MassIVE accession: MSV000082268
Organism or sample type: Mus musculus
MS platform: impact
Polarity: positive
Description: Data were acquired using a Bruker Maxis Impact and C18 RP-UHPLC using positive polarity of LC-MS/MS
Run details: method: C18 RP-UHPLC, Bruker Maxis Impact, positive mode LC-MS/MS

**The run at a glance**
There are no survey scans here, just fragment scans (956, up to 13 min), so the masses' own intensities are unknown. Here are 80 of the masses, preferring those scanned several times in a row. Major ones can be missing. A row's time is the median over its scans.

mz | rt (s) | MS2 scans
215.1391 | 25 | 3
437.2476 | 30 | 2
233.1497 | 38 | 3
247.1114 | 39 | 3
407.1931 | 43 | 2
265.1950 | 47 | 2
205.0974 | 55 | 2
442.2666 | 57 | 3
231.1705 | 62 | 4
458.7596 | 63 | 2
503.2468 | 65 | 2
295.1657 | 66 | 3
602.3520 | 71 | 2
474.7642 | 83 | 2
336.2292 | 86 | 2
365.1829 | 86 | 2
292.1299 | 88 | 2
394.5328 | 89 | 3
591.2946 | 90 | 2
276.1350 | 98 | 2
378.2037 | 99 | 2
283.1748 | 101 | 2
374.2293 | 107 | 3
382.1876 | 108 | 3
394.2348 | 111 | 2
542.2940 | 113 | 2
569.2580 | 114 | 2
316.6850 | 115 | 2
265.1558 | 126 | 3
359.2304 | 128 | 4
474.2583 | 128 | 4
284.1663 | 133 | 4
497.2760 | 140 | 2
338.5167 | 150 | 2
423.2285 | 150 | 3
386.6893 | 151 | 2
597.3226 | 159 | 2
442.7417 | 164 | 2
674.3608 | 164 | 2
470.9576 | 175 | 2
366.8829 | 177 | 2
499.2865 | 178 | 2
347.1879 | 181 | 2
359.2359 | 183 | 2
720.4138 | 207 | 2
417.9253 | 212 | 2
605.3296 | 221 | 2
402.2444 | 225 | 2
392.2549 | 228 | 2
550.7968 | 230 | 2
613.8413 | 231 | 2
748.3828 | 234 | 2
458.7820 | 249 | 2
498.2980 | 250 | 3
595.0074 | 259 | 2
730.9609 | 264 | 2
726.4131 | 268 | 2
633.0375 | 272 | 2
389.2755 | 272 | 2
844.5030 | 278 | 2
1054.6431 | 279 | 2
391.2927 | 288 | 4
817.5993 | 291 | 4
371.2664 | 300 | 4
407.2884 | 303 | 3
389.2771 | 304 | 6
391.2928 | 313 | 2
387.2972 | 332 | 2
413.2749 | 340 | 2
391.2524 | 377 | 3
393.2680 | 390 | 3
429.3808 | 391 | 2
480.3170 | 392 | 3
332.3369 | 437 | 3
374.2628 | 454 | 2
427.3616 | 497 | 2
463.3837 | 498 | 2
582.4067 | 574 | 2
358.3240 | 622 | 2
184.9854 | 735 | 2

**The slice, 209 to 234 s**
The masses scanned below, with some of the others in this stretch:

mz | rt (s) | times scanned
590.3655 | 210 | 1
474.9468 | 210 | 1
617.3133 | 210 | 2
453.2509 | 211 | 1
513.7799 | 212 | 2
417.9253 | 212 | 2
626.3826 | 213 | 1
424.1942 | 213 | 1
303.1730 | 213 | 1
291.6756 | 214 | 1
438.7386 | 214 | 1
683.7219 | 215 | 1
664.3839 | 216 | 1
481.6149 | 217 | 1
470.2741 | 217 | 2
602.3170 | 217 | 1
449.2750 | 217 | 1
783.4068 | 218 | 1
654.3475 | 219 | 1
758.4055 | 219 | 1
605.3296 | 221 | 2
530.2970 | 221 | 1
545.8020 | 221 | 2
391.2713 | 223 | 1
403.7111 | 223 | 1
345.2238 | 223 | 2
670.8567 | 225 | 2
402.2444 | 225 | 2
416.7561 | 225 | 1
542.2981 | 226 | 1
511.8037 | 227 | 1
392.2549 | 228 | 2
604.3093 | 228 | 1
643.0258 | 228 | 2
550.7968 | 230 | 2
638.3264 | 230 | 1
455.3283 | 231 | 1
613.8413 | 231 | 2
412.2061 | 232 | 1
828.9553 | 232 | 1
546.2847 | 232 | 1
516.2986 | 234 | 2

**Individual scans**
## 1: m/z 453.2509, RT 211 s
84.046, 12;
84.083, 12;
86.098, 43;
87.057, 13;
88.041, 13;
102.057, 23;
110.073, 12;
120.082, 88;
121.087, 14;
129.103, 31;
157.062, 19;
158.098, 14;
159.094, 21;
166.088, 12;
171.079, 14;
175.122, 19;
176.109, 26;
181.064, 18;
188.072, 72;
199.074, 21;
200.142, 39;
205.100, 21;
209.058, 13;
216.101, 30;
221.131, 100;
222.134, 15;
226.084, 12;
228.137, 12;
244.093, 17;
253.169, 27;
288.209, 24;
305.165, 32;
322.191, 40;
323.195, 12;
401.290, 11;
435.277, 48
Low-mass fragments fit 166.088 C9H12NO2+, 158.098 C11H12N+.

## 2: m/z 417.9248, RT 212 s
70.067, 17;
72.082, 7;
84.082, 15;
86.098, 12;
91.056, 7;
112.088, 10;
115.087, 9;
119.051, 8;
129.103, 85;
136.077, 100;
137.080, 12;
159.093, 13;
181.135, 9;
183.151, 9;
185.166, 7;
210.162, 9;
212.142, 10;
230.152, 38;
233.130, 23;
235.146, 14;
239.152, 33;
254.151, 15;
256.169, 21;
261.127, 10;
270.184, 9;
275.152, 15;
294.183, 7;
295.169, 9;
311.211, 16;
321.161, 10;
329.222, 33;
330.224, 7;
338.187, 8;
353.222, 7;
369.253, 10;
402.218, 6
Low-mass fragments fit 115.087 C5H11N2O+, 84.082 C5H10N+.

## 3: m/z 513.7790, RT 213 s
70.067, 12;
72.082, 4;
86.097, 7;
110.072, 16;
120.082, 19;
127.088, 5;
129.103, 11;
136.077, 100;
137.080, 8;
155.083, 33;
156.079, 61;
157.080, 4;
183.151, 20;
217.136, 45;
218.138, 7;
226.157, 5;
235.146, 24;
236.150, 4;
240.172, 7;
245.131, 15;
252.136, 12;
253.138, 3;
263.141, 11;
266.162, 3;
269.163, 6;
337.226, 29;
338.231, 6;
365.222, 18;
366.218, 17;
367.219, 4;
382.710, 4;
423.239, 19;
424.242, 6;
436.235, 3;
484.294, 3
Low-mass fragments fit 86.097 C5H12N+.

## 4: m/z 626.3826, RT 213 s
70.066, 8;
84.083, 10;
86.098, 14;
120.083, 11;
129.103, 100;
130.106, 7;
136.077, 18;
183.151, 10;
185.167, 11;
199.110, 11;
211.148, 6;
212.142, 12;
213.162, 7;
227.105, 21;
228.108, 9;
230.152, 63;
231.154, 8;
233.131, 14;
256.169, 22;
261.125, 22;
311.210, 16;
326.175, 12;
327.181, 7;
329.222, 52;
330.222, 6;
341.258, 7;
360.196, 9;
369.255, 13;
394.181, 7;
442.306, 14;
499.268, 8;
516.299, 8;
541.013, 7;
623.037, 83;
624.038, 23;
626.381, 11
Unassigned.

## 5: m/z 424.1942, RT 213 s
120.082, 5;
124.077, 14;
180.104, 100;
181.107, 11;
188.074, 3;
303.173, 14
Low-mass fragments fit 124.077 C7H10NO+.

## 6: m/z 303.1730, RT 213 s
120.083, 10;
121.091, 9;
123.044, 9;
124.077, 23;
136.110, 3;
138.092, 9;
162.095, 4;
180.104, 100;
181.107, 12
Low-mass fragments fit 138.092 C8H12NO+, 124.077 C7H10NO+.

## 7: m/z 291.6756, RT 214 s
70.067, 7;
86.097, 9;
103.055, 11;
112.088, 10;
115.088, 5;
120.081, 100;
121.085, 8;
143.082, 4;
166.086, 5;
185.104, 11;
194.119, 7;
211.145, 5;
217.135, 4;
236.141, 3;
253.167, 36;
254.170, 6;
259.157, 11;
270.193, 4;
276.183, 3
Low-mass fragments fit 86.097 C5H12N+.

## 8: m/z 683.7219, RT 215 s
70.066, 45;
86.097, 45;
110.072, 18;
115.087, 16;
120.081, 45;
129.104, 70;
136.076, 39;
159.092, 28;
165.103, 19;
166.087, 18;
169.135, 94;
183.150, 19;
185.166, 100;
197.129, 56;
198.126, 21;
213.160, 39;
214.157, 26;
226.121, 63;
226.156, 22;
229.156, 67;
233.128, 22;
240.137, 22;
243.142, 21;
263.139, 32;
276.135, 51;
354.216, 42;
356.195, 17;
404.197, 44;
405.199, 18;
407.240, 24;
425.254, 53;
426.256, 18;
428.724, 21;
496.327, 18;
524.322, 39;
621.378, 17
Low-mass fragments fit 159.092 C10H11N2+, 115.087 C5H11N2O+, 86.097 C5H12N+, 70.066 C4H8N+.

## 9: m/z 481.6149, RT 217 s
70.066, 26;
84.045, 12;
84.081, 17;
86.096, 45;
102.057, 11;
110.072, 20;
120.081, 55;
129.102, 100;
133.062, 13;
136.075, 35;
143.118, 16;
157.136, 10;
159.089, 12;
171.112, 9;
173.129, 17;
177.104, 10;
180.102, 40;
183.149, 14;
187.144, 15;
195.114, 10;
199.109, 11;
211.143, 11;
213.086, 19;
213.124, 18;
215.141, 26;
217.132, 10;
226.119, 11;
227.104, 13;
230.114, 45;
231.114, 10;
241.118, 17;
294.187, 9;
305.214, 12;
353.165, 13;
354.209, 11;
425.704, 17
Low-mass fragments fit 86.096 C5H12N+, 84.081 C5H10N+, 84.045 C4H6NO+.

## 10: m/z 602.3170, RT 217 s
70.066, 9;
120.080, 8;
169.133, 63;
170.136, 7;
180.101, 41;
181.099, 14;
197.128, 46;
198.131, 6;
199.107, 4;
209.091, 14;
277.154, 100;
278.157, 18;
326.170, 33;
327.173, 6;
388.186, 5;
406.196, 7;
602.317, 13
Likely formula C30H43N5O8 ([M+H]+, ion C30H44N5O8+).
Chance of each structure for C30H43N5O8 [M+H]+:
  COC(=O)C(Cc1ccccc1)NC(=O)C1CCCN1C(=O)C(CCC(=O)O)NC(=O)C(NC(=O)C1CCCN1)C(C)C (in silico): 0.22
  something else: 0.78
Peak formulas, by exact mass:
  602.317 C30H44N5O8+ (precursor)
  326.170 C15H24N3O5+
  181.099 C9H13N2O2+
  169.133 C9H17N2O+
  70.066 C4H8N+

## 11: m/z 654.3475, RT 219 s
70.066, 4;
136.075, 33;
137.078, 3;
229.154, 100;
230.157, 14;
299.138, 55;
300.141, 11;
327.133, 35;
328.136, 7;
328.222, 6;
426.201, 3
Likely formula C34H47N5O8 ([M+H]+, ion C34H48N5O8+). Class: Carboxylic acids and derivatives.
Chance of each structure for C34H47N5O8 [M+H]+:
  CC(C)CC(NC(=O)C1CCCN1C(=O)C(NC(=O)C(Cc1ccc(O)cc1)NC(=O)C(N)Cc1ccc(O)cc1)C(C)C)C(=O)O: 0.18
  CCC(C)C(NC(=O)C1CCCN1C(=O)C(NC(=O)C(Cc1ccc(O)cc1)NC(=O)C(N)Cc1ccc(O)cc1)C(C)C)C(=O)O (in silico): 0.03
  something else: 0.79
Peak formulas, by exact mass:
  328.222 C11H30N5O6+

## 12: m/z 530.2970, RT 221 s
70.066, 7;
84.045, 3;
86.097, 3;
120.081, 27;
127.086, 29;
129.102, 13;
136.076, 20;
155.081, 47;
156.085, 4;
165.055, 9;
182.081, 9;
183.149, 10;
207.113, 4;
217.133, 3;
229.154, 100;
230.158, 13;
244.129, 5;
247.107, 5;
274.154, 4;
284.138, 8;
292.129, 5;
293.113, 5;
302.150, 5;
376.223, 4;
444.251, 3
Likely formula C27H39N5O6 ([M+H]+, ion C27H40N5O6+). Class: Polypeptides.
Chance of each structure for C27H39N5O6 [M+H]+:
  CCC(C)C(NC(=O)C1CCCN1C(=O)C(Cc1ccccc1)NC(=O)C1CCCN1C(=O)CN)C(=O)O: 0.49
  CC(C)CC(NC(=O)C1CCCN1C(=O)C(Cc1ccccc1)NC(=O)C1CCCN1C(=O)CN)C(=O)O: 0.21
  something else: 0.30
Peak formulas, by exact mass:
  302.150 C16H20N3O3+
  293.113 C14H17N2O5+
  292.129 C14H18N3O4+
  244.129 C10H18N3O4+
  229.154 C11H21N2O3+
  207.113 C11H15N2O2+
  183.149 C10H19N2O+
  182.081 C9H12NO3+
  165.055 C9H9O3+
  155.081 C7H11N2O2+
  127.086 C6H11N2O+
  70.066 C4H8N+

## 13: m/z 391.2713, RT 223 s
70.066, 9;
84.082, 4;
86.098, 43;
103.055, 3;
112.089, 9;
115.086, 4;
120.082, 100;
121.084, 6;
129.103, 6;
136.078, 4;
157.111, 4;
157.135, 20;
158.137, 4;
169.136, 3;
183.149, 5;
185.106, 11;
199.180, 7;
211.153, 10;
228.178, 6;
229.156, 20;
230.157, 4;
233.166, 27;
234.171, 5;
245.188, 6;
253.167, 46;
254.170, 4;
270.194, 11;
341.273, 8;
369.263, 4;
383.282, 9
Ion formula probably C21H35N4O3+.
Chance of each structure for C21H34N4O3 [M+H]+:
  CC(C)CC(NC(=O)C(CC(C)C)NC(=O)C(N)Cc1ccccc1)C(N)=O: 0.08
  CC(C)CC(N)C(=O)NC(CC(C)C)C(=O)NC(Cc1ccccc1)C(N)=O: 0.05
  something else: 0.87
Peak formulas, by exact mass:
  253.167 C12H21N4O2+
  233.166 C14H21N2O+
  229.156 C11H21N2O3+
  199.180 C11H23N2O+
  183.149 C10H19N2O+
  157.135 C8H17N2O+
  70.066 C4H8N+

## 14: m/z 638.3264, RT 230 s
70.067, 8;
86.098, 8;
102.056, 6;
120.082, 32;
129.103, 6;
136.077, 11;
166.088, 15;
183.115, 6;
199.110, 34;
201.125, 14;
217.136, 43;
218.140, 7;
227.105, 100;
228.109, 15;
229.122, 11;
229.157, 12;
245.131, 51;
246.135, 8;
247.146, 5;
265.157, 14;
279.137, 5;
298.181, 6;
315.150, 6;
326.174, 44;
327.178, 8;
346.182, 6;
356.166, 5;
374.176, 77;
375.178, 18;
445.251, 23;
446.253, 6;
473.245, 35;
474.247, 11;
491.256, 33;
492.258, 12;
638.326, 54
Best formula C36H40FN7O3 as [M+H]+; not identified further.
Peak formulas, by exact mass:
  638.326 C36H41FN7O3+ (precursor)
  265.157 C12H18FN6+
  247.146 C11H20FN2O3+
  245.131 C11H18FN2O3+
  229.157 C9H18FN6+
  217.136 C10H18FN2O2+
  201.125 C9H17N2O3+
  199.110 C7H12FN6+
  183.115 C6H16FN2O3+
  166.088 C6H13FNO3+

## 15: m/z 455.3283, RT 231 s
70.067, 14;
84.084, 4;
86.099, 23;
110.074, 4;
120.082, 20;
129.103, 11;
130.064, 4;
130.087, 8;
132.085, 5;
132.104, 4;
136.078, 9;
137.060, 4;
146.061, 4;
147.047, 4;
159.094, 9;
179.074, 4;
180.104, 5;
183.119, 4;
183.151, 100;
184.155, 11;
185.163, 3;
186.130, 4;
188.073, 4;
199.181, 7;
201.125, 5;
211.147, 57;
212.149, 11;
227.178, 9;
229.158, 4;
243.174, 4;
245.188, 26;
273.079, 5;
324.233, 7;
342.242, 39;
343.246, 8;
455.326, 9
Low-mass fragments fit 130.087 C6H12NO2+.

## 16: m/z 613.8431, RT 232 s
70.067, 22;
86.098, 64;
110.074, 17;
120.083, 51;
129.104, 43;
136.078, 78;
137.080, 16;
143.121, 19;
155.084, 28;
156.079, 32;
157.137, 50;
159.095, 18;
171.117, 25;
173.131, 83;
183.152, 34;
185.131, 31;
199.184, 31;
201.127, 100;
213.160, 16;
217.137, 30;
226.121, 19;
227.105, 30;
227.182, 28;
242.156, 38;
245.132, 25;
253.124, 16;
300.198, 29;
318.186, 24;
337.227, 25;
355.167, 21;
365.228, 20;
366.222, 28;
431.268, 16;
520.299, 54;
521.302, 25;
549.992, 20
Low-mass fragments fit 171.117 C13H15+.

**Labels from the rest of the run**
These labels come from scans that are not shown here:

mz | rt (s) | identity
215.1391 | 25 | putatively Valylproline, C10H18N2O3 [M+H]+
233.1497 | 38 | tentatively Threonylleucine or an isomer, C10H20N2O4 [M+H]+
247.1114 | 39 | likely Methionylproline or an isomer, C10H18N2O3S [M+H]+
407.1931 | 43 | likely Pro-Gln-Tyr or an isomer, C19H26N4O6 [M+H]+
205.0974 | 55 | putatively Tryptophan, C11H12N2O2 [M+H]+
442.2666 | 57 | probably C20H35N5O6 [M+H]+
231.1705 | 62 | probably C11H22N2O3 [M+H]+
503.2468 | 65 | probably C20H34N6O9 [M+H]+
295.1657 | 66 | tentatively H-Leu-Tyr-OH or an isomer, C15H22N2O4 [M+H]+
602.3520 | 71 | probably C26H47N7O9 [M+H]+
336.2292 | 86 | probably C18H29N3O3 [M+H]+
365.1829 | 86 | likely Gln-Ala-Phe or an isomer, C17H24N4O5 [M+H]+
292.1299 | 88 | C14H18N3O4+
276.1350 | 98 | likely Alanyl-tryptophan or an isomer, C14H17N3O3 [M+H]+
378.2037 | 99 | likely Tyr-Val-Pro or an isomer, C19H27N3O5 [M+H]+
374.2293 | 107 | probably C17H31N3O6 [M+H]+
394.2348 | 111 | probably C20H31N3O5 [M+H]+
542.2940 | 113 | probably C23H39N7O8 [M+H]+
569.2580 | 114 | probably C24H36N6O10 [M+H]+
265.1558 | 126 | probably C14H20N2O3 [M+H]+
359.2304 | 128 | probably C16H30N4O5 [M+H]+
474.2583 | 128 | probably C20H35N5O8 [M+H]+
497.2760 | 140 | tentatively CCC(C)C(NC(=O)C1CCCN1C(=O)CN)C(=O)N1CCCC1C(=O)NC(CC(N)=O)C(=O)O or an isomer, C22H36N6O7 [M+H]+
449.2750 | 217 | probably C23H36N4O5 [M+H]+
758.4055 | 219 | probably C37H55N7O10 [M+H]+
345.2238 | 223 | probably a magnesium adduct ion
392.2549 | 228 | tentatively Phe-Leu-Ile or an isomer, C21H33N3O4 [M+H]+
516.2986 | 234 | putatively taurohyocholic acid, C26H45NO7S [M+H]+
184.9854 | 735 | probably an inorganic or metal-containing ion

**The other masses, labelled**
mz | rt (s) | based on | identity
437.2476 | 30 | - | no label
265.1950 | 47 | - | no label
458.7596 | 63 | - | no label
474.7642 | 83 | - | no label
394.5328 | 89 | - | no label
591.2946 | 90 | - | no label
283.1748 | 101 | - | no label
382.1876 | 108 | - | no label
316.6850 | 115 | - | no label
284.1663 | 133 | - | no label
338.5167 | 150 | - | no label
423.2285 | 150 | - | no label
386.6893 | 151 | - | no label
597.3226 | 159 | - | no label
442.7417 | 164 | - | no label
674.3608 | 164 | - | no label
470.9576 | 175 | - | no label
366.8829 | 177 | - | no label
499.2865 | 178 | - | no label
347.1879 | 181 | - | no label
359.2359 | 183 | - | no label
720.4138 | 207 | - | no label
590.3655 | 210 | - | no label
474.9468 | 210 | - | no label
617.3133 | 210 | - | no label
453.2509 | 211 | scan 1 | no label
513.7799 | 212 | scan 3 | no label
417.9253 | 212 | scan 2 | no label
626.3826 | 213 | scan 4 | no label
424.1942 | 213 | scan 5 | no label
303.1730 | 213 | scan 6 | no label
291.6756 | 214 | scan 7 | no label
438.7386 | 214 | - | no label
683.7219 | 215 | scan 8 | no label
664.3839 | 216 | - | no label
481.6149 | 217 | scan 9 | no label
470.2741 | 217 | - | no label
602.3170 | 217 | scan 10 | probably C30H43N5O8 [M+H]+
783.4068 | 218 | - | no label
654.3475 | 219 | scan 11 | probably C34H47N5O8 [M+H]+
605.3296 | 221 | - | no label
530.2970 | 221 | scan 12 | probably C27H39N5O6 [M+H]+
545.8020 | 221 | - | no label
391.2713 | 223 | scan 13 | tentatively C21H35N4O3+
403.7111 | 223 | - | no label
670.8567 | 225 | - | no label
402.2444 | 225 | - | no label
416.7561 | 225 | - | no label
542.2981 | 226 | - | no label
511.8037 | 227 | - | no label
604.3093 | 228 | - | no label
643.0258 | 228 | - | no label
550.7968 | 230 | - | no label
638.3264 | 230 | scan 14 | probably C36H40FN7O3 [M+H]+
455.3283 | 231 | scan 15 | no label
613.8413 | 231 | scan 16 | no label
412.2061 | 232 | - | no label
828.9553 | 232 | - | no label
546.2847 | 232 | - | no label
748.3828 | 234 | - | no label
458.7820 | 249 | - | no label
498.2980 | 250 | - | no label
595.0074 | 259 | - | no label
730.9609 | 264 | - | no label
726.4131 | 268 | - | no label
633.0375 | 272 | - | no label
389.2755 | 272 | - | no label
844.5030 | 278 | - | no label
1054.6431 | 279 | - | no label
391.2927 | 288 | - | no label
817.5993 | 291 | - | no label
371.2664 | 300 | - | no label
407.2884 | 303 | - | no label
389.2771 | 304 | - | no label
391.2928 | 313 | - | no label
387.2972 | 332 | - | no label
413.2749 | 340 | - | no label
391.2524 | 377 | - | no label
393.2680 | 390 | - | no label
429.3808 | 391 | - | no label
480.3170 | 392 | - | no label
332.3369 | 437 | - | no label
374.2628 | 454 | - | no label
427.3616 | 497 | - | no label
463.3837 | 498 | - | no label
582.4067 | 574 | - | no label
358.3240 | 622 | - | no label